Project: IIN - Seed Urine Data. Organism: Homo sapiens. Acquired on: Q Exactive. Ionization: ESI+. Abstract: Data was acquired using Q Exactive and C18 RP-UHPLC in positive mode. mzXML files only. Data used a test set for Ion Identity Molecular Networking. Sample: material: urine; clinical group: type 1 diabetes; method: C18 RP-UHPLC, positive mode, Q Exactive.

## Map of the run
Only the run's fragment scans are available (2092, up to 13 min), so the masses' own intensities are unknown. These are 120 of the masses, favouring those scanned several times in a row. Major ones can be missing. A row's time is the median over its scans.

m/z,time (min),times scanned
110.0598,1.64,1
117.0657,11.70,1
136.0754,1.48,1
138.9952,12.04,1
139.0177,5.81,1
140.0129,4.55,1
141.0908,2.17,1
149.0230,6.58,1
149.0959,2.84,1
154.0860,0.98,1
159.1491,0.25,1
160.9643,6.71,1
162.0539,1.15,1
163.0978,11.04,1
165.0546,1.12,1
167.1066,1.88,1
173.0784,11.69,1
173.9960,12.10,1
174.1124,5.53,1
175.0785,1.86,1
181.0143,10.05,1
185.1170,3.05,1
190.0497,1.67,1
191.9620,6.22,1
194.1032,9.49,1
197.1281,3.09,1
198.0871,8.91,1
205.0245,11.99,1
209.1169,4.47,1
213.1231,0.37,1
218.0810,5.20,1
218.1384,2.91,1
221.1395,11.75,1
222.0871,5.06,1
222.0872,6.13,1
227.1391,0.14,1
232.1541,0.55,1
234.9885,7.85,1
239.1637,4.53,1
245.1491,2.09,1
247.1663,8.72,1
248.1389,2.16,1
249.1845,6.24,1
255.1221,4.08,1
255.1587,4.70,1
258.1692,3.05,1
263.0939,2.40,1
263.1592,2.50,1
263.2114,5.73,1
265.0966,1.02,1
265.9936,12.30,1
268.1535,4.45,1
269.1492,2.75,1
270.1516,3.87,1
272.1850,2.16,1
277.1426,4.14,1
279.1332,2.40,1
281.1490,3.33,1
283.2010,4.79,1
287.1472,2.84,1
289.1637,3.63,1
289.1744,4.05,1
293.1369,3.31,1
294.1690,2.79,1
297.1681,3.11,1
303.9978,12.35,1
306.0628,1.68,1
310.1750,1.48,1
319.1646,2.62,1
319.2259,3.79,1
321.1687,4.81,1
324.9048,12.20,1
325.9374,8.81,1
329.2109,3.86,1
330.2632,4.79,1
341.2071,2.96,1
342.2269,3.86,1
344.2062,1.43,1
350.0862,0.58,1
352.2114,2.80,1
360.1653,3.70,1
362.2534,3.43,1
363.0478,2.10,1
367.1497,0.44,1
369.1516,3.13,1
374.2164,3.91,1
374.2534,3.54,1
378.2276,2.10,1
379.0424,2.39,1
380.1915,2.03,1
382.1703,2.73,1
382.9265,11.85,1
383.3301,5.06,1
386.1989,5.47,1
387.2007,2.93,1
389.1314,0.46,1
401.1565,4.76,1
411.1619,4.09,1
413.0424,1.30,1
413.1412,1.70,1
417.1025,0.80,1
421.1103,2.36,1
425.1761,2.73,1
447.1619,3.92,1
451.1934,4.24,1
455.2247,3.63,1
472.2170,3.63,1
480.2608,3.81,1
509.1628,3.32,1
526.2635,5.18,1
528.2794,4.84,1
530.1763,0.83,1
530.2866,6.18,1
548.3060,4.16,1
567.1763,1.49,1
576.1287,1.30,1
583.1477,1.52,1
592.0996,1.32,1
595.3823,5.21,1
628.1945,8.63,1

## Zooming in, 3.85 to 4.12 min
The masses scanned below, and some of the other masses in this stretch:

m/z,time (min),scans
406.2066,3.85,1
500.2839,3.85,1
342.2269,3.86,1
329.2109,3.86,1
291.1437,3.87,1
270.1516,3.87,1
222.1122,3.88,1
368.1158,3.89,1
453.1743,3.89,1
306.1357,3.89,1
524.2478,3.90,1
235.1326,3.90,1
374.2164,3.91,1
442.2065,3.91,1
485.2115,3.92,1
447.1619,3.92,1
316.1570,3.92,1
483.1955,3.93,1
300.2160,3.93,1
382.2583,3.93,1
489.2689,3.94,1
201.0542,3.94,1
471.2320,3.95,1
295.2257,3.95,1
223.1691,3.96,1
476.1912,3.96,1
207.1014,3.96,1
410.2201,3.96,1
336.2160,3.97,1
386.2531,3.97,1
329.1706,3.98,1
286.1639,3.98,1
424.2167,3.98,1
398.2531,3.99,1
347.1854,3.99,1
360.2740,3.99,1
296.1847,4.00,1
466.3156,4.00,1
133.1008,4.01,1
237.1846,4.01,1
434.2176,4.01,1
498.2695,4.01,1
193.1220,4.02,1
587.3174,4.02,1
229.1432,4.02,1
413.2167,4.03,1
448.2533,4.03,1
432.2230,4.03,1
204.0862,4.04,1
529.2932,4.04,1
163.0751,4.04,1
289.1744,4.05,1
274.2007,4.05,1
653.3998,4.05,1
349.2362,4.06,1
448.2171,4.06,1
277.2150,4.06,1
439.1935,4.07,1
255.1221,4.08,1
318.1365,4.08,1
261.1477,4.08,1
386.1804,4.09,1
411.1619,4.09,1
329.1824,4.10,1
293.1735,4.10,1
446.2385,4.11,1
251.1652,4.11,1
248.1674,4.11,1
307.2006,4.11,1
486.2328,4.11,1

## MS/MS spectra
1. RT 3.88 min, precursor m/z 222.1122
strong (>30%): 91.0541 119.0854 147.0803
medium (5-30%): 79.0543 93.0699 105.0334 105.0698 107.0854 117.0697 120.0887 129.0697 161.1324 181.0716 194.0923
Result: Composition C12H16NO3+; not identified further.
Annotated peaks:
  m/z 147.0803 C10H11O+ (loss of C2H5NO2)
  m/z 129.0697 C10H9+ (loss of C2H7NO3)
  m/z 119.0854 C9H11+
  m/z 117.0697 C9H9+
  m/z 107.0854 C8H11+
  m/z 105.0698 C8H9+
  m/z 105.0334 C7H5O+
  m/z 93.0699 C7H9+
  m/z 91.0541 C7H7+
  m/z 79.0543 C6H7+

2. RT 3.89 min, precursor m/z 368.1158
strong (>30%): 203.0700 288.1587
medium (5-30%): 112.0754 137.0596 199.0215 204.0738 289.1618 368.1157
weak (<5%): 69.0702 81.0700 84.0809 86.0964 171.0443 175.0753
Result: Likely formula C17H21NO6S ([M+H]+, ion C17H22NO6S+).
Annotated peaks:
  m/z 368.1157 C17H22NO6S+ (precursor)
  m/z 288.1587 C17H22NO3+ (loss of SO3)
  m/z 203.0700 C12H11O3+
  m/z 199.0215 C12H7OS+
  m/z 175.0753 C11H11O2+
  m/z 171.0443 C11H7O2+
  m/z 137.0596 C8H9O2+
  m/z 112.0754 C6H10NO+
  m/z 84.0809 C5H10N+
Candidates for C17H21NO6S [M+H]+, with the chance of each:
  COc1cc(C=CC=CC(=O)N2CCCCC2)ccc1OS(=O)(=O)O (in silico), p=21%
  not listed, p=79%

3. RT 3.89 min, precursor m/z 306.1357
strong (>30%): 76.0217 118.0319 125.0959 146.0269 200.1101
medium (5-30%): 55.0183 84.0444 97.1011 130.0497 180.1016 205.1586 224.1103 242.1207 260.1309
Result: Likely formula C13H23NO5S ([M+H]+, ion C13H24NO5S+). Likely class: Carboxylic acids and derivatives.
Annotated peaks:
  m/z 260.1309 C12H22NO3S+ (loss of CH2O2)
  m/z 242.1207 C12H20NO2S+ (loss of CH2O2 + H2O)
  m/z 224.1103 C12H18NOS+
  m/z 200.1101 C10H18NOS+
  m/z 180.1016 C10H14NO2+
  m/z 146.0269 C5H8NO2S+
  m/z 130.0497 C5H8NO3+
  m/z 125.0959 C8H13O+
  m/z 118.0319 C4H8NOS+
  m/z 97.1011 C7H13+
  m/z 84.0444 C4H6NO+
  m/z 76.0217 C2H6NS+
  m/z 55.0183 C3H3O+

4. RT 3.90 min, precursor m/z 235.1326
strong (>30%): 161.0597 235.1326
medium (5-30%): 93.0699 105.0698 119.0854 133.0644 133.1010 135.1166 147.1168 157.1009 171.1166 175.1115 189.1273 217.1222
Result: Composition C14H19O3+; not identified further.
Annotated peaks:
  m/z 235.1326 C14H19O3+ (precursor)
  m/z 217.1222 C14H17O2+ (loss of H2O)
  m/z 189.1273 C13H17O+ (loss of CH2O2)
  m/z 175.1115 C12H15O+ (loss of C2H4O2)
  m/z 171.1166 C13H15+ (loss of CH2O2 + H2O)
  m/z 161.0597 C10H9O2+ (loss of C4H10O)
  m/z 157.1009 C12H13+ (loss of C2H6O3)
  m/z 147.1168 C11H15+ (loss of C3H4O3)
  m/z 135.1166 C10H15+
  m/z 133.1010 C10H13+
  m/z 133.0644 C9H9O+
  m/z 119.0854 C9H11+
  m/z 105.0698 C8H9+
  m/z 93.0699 C7H9+

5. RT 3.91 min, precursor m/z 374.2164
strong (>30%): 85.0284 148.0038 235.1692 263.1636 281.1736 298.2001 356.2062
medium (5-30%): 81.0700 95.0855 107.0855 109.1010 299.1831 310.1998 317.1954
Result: Likely formula C18H31NO7 ([M+H]+, ion C18H32NO7+).
Annotated peaks:
  m/z 356.2062 C18H30NO6+ (loss of H2O)
  m/z 317.1954 C16H29O6+ (loss of C2H3NO)
  m/z 310.1998 C17H28NO4+ (loss of CH2O2 + H2O)
  m/z 298.2001 C16H28NO4+ (loss of C2H4O3)
  m/z 281.1736 C16H25O4+ (loss of C2H7NO3)
  m/z 263.1636 C16H23O3+
  m/z 235.1692 C15H23O2+
  m/z 109.1010 C8H13+
  m/z 107.0855 C8H11+
  m/z 95.0855 C7H11+
  m/z 85.0284 C4H5O2+
  m/z 81.0700 C6H9+

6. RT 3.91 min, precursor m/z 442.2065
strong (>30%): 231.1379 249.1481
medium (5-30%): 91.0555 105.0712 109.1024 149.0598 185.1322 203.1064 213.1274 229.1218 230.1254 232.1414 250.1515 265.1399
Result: Likely formula C21H28O9 ([M+NH4]+, ion C21H32NO9+).
Annotated peaks:
  m/z 249.1481 C15H21O3+
  m/z 231.1379 C15H19O2+
  m/z 229.1218 C15H17O2+
  m/z 213.1274 C15H17O+
  m/z 203.1064 C13H15O2+
  m/z 185.1322 C14H17+
  m/z 149.0598 C9H9O2+

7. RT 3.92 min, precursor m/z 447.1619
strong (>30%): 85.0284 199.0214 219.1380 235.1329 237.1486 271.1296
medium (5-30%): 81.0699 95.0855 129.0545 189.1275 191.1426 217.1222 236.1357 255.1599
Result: Appears at about the same time as scan 6, and together they fit one molecule, C21H28O9, as [M+NH4]+ there and [M+Na]+ here. That would make the ion C21H28NaO9+.
Annotated peaks:
  m/z 271.1296 C15H20NaO3+
  m/z 255.1599 C14H23O4+
  m/z 237.1486 C14H21O3+
  m/z 235.1329 C14H19O3+
  m/z 219.1380 C14H19O2+
  m/z 217.1222 C14H17O2+
  m/z 199.0214 C6H8NaO6+
  m/z 191.1426 C13H19O+
  m/z 189.1275 C13H17O+
  m/z 129.0545 C6H9O3+
  m/z 95.0855 C7H11+
  m/z 85.0284 C4H5O2+
  m/z 81.0699 C6H9+

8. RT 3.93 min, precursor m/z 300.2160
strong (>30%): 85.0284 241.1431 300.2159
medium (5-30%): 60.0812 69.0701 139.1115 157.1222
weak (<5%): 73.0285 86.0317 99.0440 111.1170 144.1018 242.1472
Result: Level 3: CAR 9:1 | C16H29NO4 | [M+H]+.
Annotated peaks:
  m/z 300.2159 C16H30NO4+ (precursor)
  m/z 241.1431 C13H21O4+ (loss of C3H9N)
  m/z 157.1222 C9H17O2+
  m/z 139.1115 C9H15O+
  m/z 85.0284 C4H5O2+
  m/z 69.0701 C5H9+
  m/z 60.0812 C3H10N+

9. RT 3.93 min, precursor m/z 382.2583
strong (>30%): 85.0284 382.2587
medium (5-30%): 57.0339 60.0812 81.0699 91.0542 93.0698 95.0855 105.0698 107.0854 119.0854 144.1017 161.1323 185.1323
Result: [M+H]+ of CAR 14:3;O, C21H35NO5 (rule-based lipid annotation).
Annotated peaks:
  m/z 382.2587 C21H36NO5+ (precursor)
  m/z 185.1323 C14H17+
  m/z 161.1323 C12H17+
  m/z 144.1017 C7H14NO2+
  m/z 119.0854 C9H11+
  m/z 107.0854 C8H11+
  m/z 105.0698 C8H9+
  m/z 95.0855 C7H11+
  m/z 93.0698 C7H9+
  m/z 91.0542 C7H7+
  m/z 85.0284 C4H5O2+
  m/z 81.0699 C6H9+
  m/z 60.0812 C3H10N+
  m/z 57.0339 C3H5O+

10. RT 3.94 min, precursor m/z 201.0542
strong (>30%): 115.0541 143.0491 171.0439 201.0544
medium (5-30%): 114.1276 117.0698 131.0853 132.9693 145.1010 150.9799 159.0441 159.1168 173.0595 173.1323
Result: Composition C12H9O3+; not identified further.
Annotated peaks:
  m/z 201.0544 C12H9O3+ (precursor)
  m/z 173.0595 C11H9O2+ (loss of CO)
  m/z 171.0439 C11H7O2+ (loss of CH2O)
  m/z 159.0441 C10H7O2+ (loss of C2H2O)
  m/z 143.0491 C10H7O+ (loss of C2H2O2)
  m/z 117.0698 C9H9+ (loss of C3O3)
  m/z 115.0541 C9H7+ (loss of C3H2O3)

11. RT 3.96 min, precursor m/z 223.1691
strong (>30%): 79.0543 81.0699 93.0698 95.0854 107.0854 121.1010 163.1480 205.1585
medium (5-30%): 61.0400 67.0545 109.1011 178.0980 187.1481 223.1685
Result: Composition C14H23O2+; not identified further.
Annotated peaks:
  m/z 223.1685 C14H23O2+ (precursor)
  m/z 205.1585 C14H21O+ (loss of H2O)
  m/z 187.1481 C14H19+ (loss of 2 H2O)
  m/z 163.1480 C12H19+ (loss of C2H4O2)
  m/z 121.1010 C9H13+
  m/z 109.1011 C8H13+
  m/z 107.0854 C8H11+
  m/z 95.0854 C7H11+
  m/z 93.0698 C7H9+
  m/z 81.0699 C6H9+
  m/z 79.0543 C6H7+
  m/z 67.0545 C5H7+

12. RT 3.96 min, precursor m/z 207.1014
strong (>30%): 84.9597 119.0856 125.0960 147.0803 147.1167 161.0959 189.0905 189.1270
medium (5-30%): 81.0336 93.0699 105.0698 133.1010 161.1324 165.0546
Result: Composition C12H15O3+; not identified further.
Annotated peaks:
  m/z 189.0905 C12H13O2+ (loss of H2O)
  m/z 165.0546 C9H9O3+ (loss of C3H6)
  m/z 161.0959 C11H13O+ (loss of CH2O2)
  m/z 147.0803 C10H11O+ (loss of C2H4O2)
  m/z 133.1010 C10H13+ (loss of C2H2O3)
  m/z 125.0960 C8H13O+ (loss of C4H2O2)
  m/z 119.0856 C9H11+ (loss of C3H4O3)
  m/z 105.0698 C8H9+
  m/z 93.0699 C7H9+
  m/z 81.0336 C5H5O+

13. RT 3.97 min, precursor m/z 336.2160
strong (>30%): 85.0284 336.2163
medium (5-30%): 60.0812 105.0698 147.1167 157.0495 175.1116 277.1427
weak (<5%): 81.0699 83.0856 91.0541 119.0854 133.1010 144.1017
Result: Composition C19H30NO4+; not identified further.
Annotated peaks:
  m/z 336.2163 C19H30NO4+ (precursor)
  m/z 277.1427 C16H21O4+ (loss of C3H9N)
  m/z 175.1116 C12H15O+
  m/z 157.0495 C7H9O4+
  m/z 147.1167 C11H15+
  m/z 133.1010 C10H13+
  m/z 119.0854 C9H11+
  m/z 105.0698 C8H9+
  m/z 91.0541 C7H7+
  m/z 85.0284 C4H5O2+
  m/z 60.0812 C3H10N+

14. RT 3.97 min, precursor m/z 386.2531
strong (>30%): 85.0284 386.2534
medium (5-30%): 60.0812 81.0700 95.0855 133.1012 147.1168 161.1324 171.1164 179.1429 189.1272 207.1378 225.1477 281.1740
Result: Lipid: CAR 13:2;O2 (C20H35NO6, [M+H]+).
Annotated peaks:
  m/z 386.2534 C20H36NO6+ (precursor)
  m/z 281.1740 C16H25O4+
  m/z 225.1477 C13H21O3+
  m/z 207.1378 C13H19O2+
  m/z 189.1272 C13H17O+
  m/z 179.1429 C12H19O+
  m/z 171.1164 C13H15+
  m/z 161.1324 C12H17+
  m/z 147.1168 C11H15+
  m/z 133.1012 C10H13+
  m/z 95.0855 C7H11+
  m/z 85.0284 C4H5O2+
  m/z 81.0700 C6H9+
  m/z 60.0812 C3H10N+

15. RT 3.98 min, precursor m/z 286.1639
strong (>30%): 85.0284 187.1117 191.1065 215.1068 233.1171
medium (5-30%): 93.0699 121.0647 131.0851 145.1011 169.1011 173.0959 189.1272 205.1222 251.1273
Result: Level 3: CAR 7:2;O | C14H23NO5 | [M+H]+.
Annotated peaks:
  m/z 251.1273 C14H19O4+ (loss of H2O + NH3)
  m/z 233.1171 C14H17O3+ (loss of 2 H2O + NH3)
  m/z 215.1068 C14H15O2+
  m/z 205.1222 C13H17O2+
  m/z 191.1065 C12H15O2+
  m/z 189.1272 C13H17O+
  m/z 187.1117 C13H15O+
  m/z 173.0959 C12H13O+
  m/z 169.1011 C13H13+
  m/z 145.1011 C11H13+
  m/z 131.0851 C10H11+
  m/z 121.0647 C8H9O+
  m/z 93.0699 C7H9+
  m/z 85.0284 C4H5O2+

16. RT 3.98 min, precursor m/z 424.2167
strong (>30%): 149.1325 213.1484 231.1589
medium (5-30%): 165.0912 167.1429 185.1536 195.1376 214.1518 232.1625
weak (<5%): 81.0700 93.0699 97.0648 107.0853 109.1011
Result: Likely formula C18H30O10 ([M+NH4]+, ion C18H34NO10+).
Annotated peaks:
  m/z 231.1589 C12H23O4+
  m/z 213.1484 C12H21O3+
  m/z 195.1376 C12H19O2+
  m/z 185.1536 C11H21O2+
  m/z 167.1429 C11H19O+
  m/z 165.0912 C10H13O2+
  m/z 149.1325 C11H17+
  m/z 109.1011 C8H13+
  m/z 107.0853 C8H11+
  m/z 97.0648 C6H9O+
  m/z 93.0699 C7H9+
  m/z 81.0700 C6H9+

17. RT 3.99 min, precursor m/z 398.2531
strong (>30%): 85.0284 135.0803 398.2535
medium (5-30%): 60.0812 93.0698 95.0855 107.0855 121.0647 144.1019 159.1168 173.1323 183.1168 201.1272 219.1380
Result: Lipid: CAR 14:3;O2 (C21H35NO6, [M+H]+).
Annotated peaks:
  m/z 398.2535 C21H36NO6+ (precursor)
  m/z 219.1380 C14H19O2+
  m/z 201.1272 C14H17O+
  m/z 183.1168 C14H15+
  m/z 173.1323 C13H17+
  m/z 159.1168 C12H15+
  m/z 144.1019 C7H14NO2+
  m/z 135.0803 C9H11O+
  m/z 121.0647 C8H9O+
  m/z 107.0855 C8H11+
  m/z 95.0855 C7H11+
  m/z 93.0698 C7H9+
  m/z 85.0284 C4H5O2+
  m/z 60.0812 C3H10N+

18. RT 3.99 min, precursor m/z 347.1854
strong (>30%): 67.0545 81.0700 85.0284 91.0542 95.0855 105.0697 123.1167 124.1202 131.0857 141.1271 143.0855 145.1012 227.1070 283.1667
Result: Precursor ion composition C20H27O5+; no structure assigned.
Annotated peaks:
  m/z 227.1070 C15H15O2+
  m/z 145.1012 C11H13+
  m/z 143.0855 C11H11+
  m/z 141.1271 C9H17O+
  m/z 131.0857 C10H11+
  m/z 123.1167 C9H15+
  m/z 105.0697 C8H9+
  m/z 95.0855 C7H11+
  m/z 91.0542 C7H7+
  m/z 85.0284 C4H5O2+
  m/z 81.0700 C6H9+
  m/z 67.0545 C5H7+

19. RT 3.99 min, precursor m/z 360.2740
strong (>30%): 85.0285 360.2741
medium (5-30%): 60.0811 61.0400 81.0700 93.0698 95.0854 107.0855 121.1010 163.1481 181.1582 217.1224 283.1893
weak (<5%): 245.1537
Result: CAR 12:0;O, C19H37NO5, [M+H]+; acylcarnitine by its class-specific fragments.
Annotated peaks:
  m/z 360.2741 C19H38NO5+ (precursor)
  m/z 283.1893 C16H27O4+
  m/z 181.1582 C12H21O+
  m/z 163.1481 C12H19+
  m/z 121.1010 C9H13+
  m/z 107.0855 C8H11+
  m/z 95.0854 C7H11+
  m/z 93.0698 C7H9+
  m/z 85.0285 C4H5O2+
  m/z 81.0700 C6H9+
  m/z 60.0811 C3H10N+

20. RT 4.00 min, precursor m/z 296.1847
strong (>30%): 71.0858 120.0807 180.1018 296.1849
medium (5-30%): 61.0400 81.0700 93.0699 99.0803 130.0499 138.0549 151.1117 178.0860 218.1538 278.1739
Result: Ion formula probably C16H26NO4+. This ion alone may not settle the call.
Annotated peaks:
  m/z 296.1849 C16H26NO4+ (precursor)
  m/z 278.1739 C16H24NO3+ (loss of H2O)
  m/z 218.1538 C14H20NO+ (loss of C2H6O3)
  m/z 180.1018 C10H14NO2+
  m/z 178.0860 C10H12NO2+
  m/z 151.1117 C10H15O+
  m/z 138.0549 C7H8NO2+
  m/z 130.0499 C5H8NO3+
  m/z 120.0807 C8H10N+
  m/z 99.0803 C6H11O+
  m/z 93.0699 C7H9+
  m/z 81.0700 C6H9+
  m/z 71.0858 C5H11+

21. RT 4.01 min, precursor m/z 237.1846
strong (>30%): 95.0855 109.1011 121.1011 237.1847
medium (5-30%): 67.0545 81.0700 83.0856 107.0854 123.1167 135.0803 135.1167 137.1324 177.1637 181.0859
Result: Composition C15H25O2+; not identified further.
Annotated peaks:
  m/z 237.1847 C15H25O2+ (precursor)
  m/z 177.1637 C13H21+ (loss of C2H4O2)
  m/z 137.1324 C10H17+
  m/z 135.1167 C10H15+
  m/z 135.0803 C9H11O+
  m/z 123.1167 C9H15+
  m/z 121.1011 C9H13+
  m/z 109.1011 C8H13+
  m/z 107.0854 C8H11+
  m/z 95.0855 C7H11+
  m/z 83.0856 C6H11+
  m/z 81.0700 C6H9+
  m/z 67.0545 C5H7+

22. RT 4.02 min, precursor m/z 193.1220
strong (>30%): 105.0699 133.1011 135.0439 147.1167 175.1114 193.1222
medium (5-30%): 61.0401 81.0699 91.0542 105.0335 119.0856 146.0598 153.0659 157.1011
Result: Composition C12H17O2+; not identified further.
Annotated peaks:
  m/z 193.1222 C12H17O2+ (precursor)
  m/z 175.1114 C12H15O+ (loss of H2O)
  m/z 157.1011 C12H13+ (loss of 2 H2O)
  m/z 147.1167 C11H15+ (loss of CH2O2)
  m/z 135.0439 C8H7O2+ (loss of C4H10)
  m/z 133.1011 C10H13+ (loss of C2H4O2)
  m/z 119.0856 C9H11+ (loss of C3H6O2)
  m/z 105.0699 C8H9+ (loss of C4H8O2)
  m/z 105.0335 C7H5O+ (loss of C5H12O)
  m/z 91.0542 C7H7+
  m/z 81.0699 C6H9+

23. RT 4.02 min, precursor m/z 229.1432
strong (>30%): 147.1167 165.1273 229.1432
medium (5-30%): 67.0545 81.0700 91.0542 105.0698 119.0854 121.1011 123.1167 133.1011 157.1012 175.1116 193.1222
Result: FA 12:2;O2, C12H20O4, [M+H]+ (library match). Only the carbons, unsaturation and extra oxygens of the chain are known.
Annotated peaks:
  m/z 229.1432 C12H21O4+ (precursor)
  m/z 193.1222 C12H17O2+ (loss of 2 H2O)
  m/z 175.1116 C12H15O+ (loss of 3 H2O)
  m/z 165.1273 C11H17O+ (loss of CH2O2 + H2O)
  m/z 157.1012 C12H13+
  m/z 147.1167 C11H15+
  m/z 133.1011 C10H13+
  m/z 123.1167 C9H15+
  m/z 121.1011 C9H13+
  m/z 119.0854 C9H11+
  m/z 105.0698 C8H9+
  m/z 91.0542 C7H7+
  m/z 81.0700 C6H9+
  m/z 67.0545 C5H7+

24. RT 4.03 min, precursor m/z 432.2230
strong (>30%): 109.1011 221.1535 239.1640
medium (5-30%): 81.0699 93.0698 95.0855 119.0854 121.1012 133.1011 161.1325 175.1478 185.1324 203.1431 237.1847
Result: Composition C20H34NO9+; not identified further.
Annotated peaks:
  m/z 239.1640 C14H23O3+
  m/z 237.1847 C15H25O2+
  m/z 221.1535 C14H21O2+
  m/z 203.1431 C14H19O+
  m/z 185.1324 C14H17+
  m/z 175.1478 C13H19+
  m/z 161.1325 C12H17+
  m/z 133.1011 C10H13+
  m/z 121.1012 C9H13+
  m/z 119.0854 C9H11+
  m/z 109.1011 C8H13+
  m/z 95.0855 C7H11+
  m/z 93.0698 C7H9+
  m/z 81.0699 C6H9+

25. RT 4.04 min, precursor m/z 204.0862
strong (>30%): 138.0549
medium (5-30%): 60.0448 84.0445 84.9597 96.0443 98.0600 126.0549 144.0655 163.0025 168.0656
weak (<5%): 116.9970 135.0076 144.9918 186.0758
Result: Composition C8H14NO5+; not identified further.
Annotated peaks:
  m/z 186.0758 C8H12NO4+ (loss of H2O)
  m/z 168.0656 C8H10NO3+ (loss of 2 H2O)
  m/z 144.0655 C6H10NO3+ (loss of C2H4O2)
  m/z 138.0549 C7H8NO2+
  m/z 126.0549 C6H8NO2+ (loss of C2H6O3)
  m/z 98.0600 C5H8NO+
  m/z 96.0443 C5H6NO+
  m/z 84.0445 C4H6NO+
  m/z 60.0448 C2H6NO+

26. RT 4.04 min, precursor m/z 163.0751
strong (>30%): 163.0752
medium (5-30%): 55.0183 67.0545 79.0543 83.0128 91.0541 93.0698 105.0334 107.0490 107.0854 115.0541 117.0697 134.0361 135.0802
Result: Composition C10H11O2+; not identified further.
Annotated peaks:
  m/z 163.0752 C10H11O2+ (precursor)
  m/z 135.0802 C9H11O+ (loss of CO)
  m/z 134.0361 C8H6O2+•
  m/z 117.0697 C9H9+ (loss of CH2O2)
  m/z 115.0541 C9H7+ (loss of CH4O2)
  m/z 107.0854 C8H11+ (loss of C2O2)
  m/z 107.0490 C7H7O+ (loss of C3H4O)
  m/z 105.0334 C7H5O+ (loss of C3H6O)
  m/z 93.0698 C7H9+ (loss of C3H2O2)
  m/z 91.0541 C7H7+ (loss of C3H4O2)
  m/z 83.0128 C4H3O2+ (loss of C6H8)
  m/z 79.0543 C6H7+ (loss of C4H4O2)
  m/z 67.0545 C5H7+ (loss of C5H4O2)
  m/z 55.0183 C3H3O+

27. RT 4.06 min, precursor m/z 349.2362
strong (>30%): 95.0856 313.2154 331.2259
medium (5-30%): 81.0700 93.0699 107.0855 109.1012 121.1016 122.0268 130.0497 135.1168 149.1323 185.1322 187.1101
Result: Composition C21H33O4+; not identified further.
Annotated peaks:
  m/z 331.2259 C21H31O3+ (loss of H2O)
  m/z 313.2154 C21H29O2+ (loss of 2 H2O)
  m/z 185.1322 C14H17+
  m/z 149.1323 C11H17+
  m/z 135.1168 C10H15+
  m/z 121.1016 C9H13+
  m/z 109.1012 C8H13+
  m/z 107.0855 C8H11+
  m/z 95.0856 C7H11+
  m/z 93.0699 C7H9+
  m/z 81.0700 C6H9+

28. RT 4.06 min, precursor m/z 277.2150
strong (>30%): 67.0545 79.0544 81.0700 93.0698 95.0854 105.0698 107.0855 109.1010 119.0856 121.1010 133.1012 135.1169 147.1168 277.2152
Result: Composition C18H29O2+; not identified further.
Annotated peaks:
  m/z 277.2152 C18H29O2+ (precursor)
  m/z 147.1168 C11H15+
  m/z 135.1169 C10H15+
  m/z 133.1012 C10H13+
  m/z 121.1010 C9H13+
  m/z 119.0856 C9H11+
  m/z 109.1010 C8H13+
  m/z 107.0855 C8H11+
  m/z 105.0698 C8H9+
  m/z 95.0854 C7H11+
  m/z 93.0698 C7H9+
  m/z 81.0700 C6H9+
  m/z 79.0544 C6H7+
  m/z 67.0545 C5H7+

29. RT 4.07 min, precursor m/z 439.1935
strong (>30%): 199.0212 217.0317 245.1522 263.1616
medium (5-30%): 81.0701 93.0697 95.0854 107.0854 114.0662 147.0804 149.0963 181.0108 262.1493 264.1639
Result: Likely formula C20H32O9 ([M+Na]+, ion C20H32NaO9+).
Annotated peaks:
  m/z 263.1616 C14H24NaO3+
  m/z 217.0317 C6H10NaO7+
  m/z 199.0212 C6H8NaO6+
  m/z 181.0108 C6H6NaO5+
  m/z 149.0963 C10H13O+
  m/z 147.0804 C10H11O+
  m/z 107.0854 C8H11+
  m/z 95.0854 C7H11+
  m/z 93.0697 C7H9+
  m/z 81.0701 C6H9+

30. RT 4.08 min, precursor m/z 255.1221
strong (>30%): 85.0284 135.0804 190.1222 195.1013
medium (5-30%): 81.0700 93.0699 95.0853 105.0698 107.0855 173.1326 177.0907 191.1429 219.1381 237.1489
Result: Likely formula C13H18O5 ([M+H]+, ion C13H19O5+).
Annotated peaks:
  m/z 195.1013 C11H15O3+ (loss of C2H4O2)
  m/z 177.0907 C11H13O2+ (loss of C2H6O3)
  m/z 135.0804 C9H11O+
  m/z 107.0855 C8H11+
  m/z 105.0698 C8H9+
  m/z 95.0853 C7H11+
  m/z 93.0699 C7H9+
  m/z 85.0284 C4H5O2+
  m/z 81.0700 C6H9+
Candidates for C13H18O5 [M+H]+, with the chance of each:
  3,4-dimethyl-5-carboxyethyl-2-furanbutanoic acid, Cc1c(CCCC(=O)O)oc(CCC(=O)O)c1C, p=35%
  4-methyl-5-carboxyethyl-2-furanpentanoic acid, Cc1cc(CCCCC(=O)O)oc1CCC(=O)O, p=10%
  not listed, p=55%

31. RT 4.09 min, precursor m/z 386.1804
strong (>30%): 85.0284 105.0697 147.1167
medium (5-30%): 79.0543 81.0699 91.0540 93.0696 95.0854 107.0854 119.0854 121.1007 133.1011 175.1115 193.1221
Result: Likely formula C18H24O8 ([M+NH4]+, ion C18H28NO8+). Likely class: Organooxygen compounds.
Annotated peaks:
  m/z 193.1221 C12H17O2+
  m/z 175.1115 C12H15O+
  m/z 147.1167 C11H15+
  m/z 133.1011 C10H13+
  m/z 121.1007 C9H13+
  m/z 119.0854 C9H11+
  m/z 107.0854 C8H11+
  m/z 105.0697 C8H9+
  m/z 95.0854 C7H11+
  m/z 93.0696 C7H9+
  m/z 91.0540 C7H7+
  m/z 85.0284 C4H5O2+
  m/z 81.0699 C6H9+
  m/z 79.0543 C6H7+

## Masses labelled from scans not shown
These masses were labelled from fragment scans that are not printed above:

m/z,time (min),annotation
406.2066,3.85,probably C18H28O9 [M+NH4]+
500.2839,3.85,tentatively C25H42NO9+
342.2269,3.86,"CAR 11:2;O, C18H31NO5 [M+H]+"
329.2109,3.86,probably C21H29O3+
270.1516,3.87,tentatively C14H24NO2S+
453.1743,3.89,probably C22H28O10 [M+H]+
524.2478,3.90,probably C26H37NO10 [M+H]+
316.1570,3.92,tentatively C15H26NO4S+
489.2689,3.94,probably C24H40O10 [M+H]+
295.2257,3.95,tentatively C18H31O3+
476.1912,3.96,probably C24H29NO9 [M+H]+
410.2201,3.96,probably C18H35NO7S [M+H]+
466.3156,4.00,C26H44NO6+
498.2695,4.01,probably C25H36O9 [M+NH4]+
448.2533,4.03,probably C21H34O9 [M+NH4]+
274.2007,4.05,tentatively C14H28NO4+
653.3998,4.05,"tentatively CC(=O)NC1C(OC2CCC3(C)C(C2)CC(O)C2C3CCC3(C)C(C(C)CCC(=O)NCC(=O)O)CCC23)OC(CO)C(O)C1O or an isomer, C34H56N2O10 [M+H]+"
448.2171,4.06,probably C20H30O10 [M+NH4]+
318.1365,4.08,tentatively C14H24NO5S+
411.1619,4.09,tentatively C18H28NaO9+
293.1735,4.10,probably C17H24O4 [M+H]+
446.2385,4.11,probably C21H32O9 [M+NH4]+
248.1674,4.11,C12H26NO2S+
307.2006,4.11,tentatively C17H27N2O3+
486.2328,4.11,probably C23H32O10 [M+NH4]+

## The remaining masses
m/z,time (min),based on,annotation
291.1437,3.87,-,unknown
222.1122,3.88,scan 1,C12H16NO3+
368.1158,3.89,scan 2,probably C17H21NO6S [M+H]+
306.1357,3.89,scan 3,probably C13H23NO5S [M+H]+
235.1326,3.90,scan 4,C14H19O3+
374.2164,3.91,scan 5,probably C18H31NO7 [M+H]+
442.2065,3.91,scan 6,probably C21H28O9 [M+NH4]+
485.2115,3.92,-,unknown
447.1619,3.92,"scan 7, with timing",probably [M+Na]+ of the molecule that gives 442.2065 (C21H28O9)
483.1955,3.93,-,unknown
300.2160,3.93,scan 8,"CAR 9:1, C16H29NO4 [M+H]+"
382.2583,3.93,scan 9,"CAR 14:3;O, C21H35NO5 [M+H]+"
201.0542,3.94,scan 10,C12H9O3+
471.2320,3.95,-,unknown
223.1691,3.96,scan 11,C14H23O2+
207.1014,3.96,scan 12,C12H15O3+
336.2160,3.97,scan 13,C19H30NO4+
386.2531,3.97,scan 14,"CAR 13:2;O2, C20H35NO6 [M+H]+"
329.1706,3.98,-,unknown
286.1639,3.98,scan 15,"CAR 7:2;O, C14H23NO5 [M+H]+"
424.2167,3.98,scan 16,probably C18H30O10 [M+NH4]+
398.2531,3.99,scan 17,"CAR 14:3;O2, C21H35NO6 [M+H]+"
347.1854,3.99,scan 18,C20H27O5+
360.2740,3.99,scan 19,"CAR 12:0;O, C19H37NO5 [M+H]+"
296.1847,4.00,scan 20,tentatively C16H26NO4+
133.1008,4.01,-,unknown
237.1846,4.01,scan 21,C15H25O2+
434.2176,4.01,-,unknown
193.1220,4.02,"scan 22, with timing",probably [M+H-2H2O]+ of the molecule that gives 229.1432 (putatively FA 12:2;O2)
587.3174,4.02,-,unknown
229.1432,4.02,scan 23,"putatively FA 12:2;O2, C12H20O4 [M+H]+"
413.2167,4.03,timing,probably [M+H-H2O]+ of the molecule that gives 448.2533 (C21H34O9)
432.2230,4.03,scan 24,C20H34NO9+
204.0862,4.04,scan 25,C8H14NO5+
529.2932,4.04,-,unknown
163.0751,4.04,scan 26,C10H11O2+
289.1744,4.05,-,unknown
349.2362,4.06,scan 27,C21H33O4+
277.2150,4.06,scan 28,C18H29O2+
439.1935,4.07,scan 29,probably C20H32O9 [M+Na]+
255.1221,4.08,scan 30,probably C13H18O5 [M+H]+
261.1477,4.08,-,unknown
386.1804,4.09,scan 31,probably C18H24O8 [M+NH4]+
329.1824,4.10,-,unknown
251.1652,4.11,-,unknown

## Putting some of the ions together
- At 3.91 min, 2 masses probably come from one molecule, C21H28O9: 442.2065 [M+NH4]+ and 447.1619 [M+Na]+.
- At 4.02 min, 2 masses probably come from one molecule, putatively FA 12:2;O2 (C12H20O4): 229.1432 [M+H]+ and 193.1220 [M+H-2H2O]+.
- At 4.03 min, 2 masses probably come from one molecule, C21H34O9: 448.2533 [M+NH4]+ and 413.2167 [M+H-H2O]+.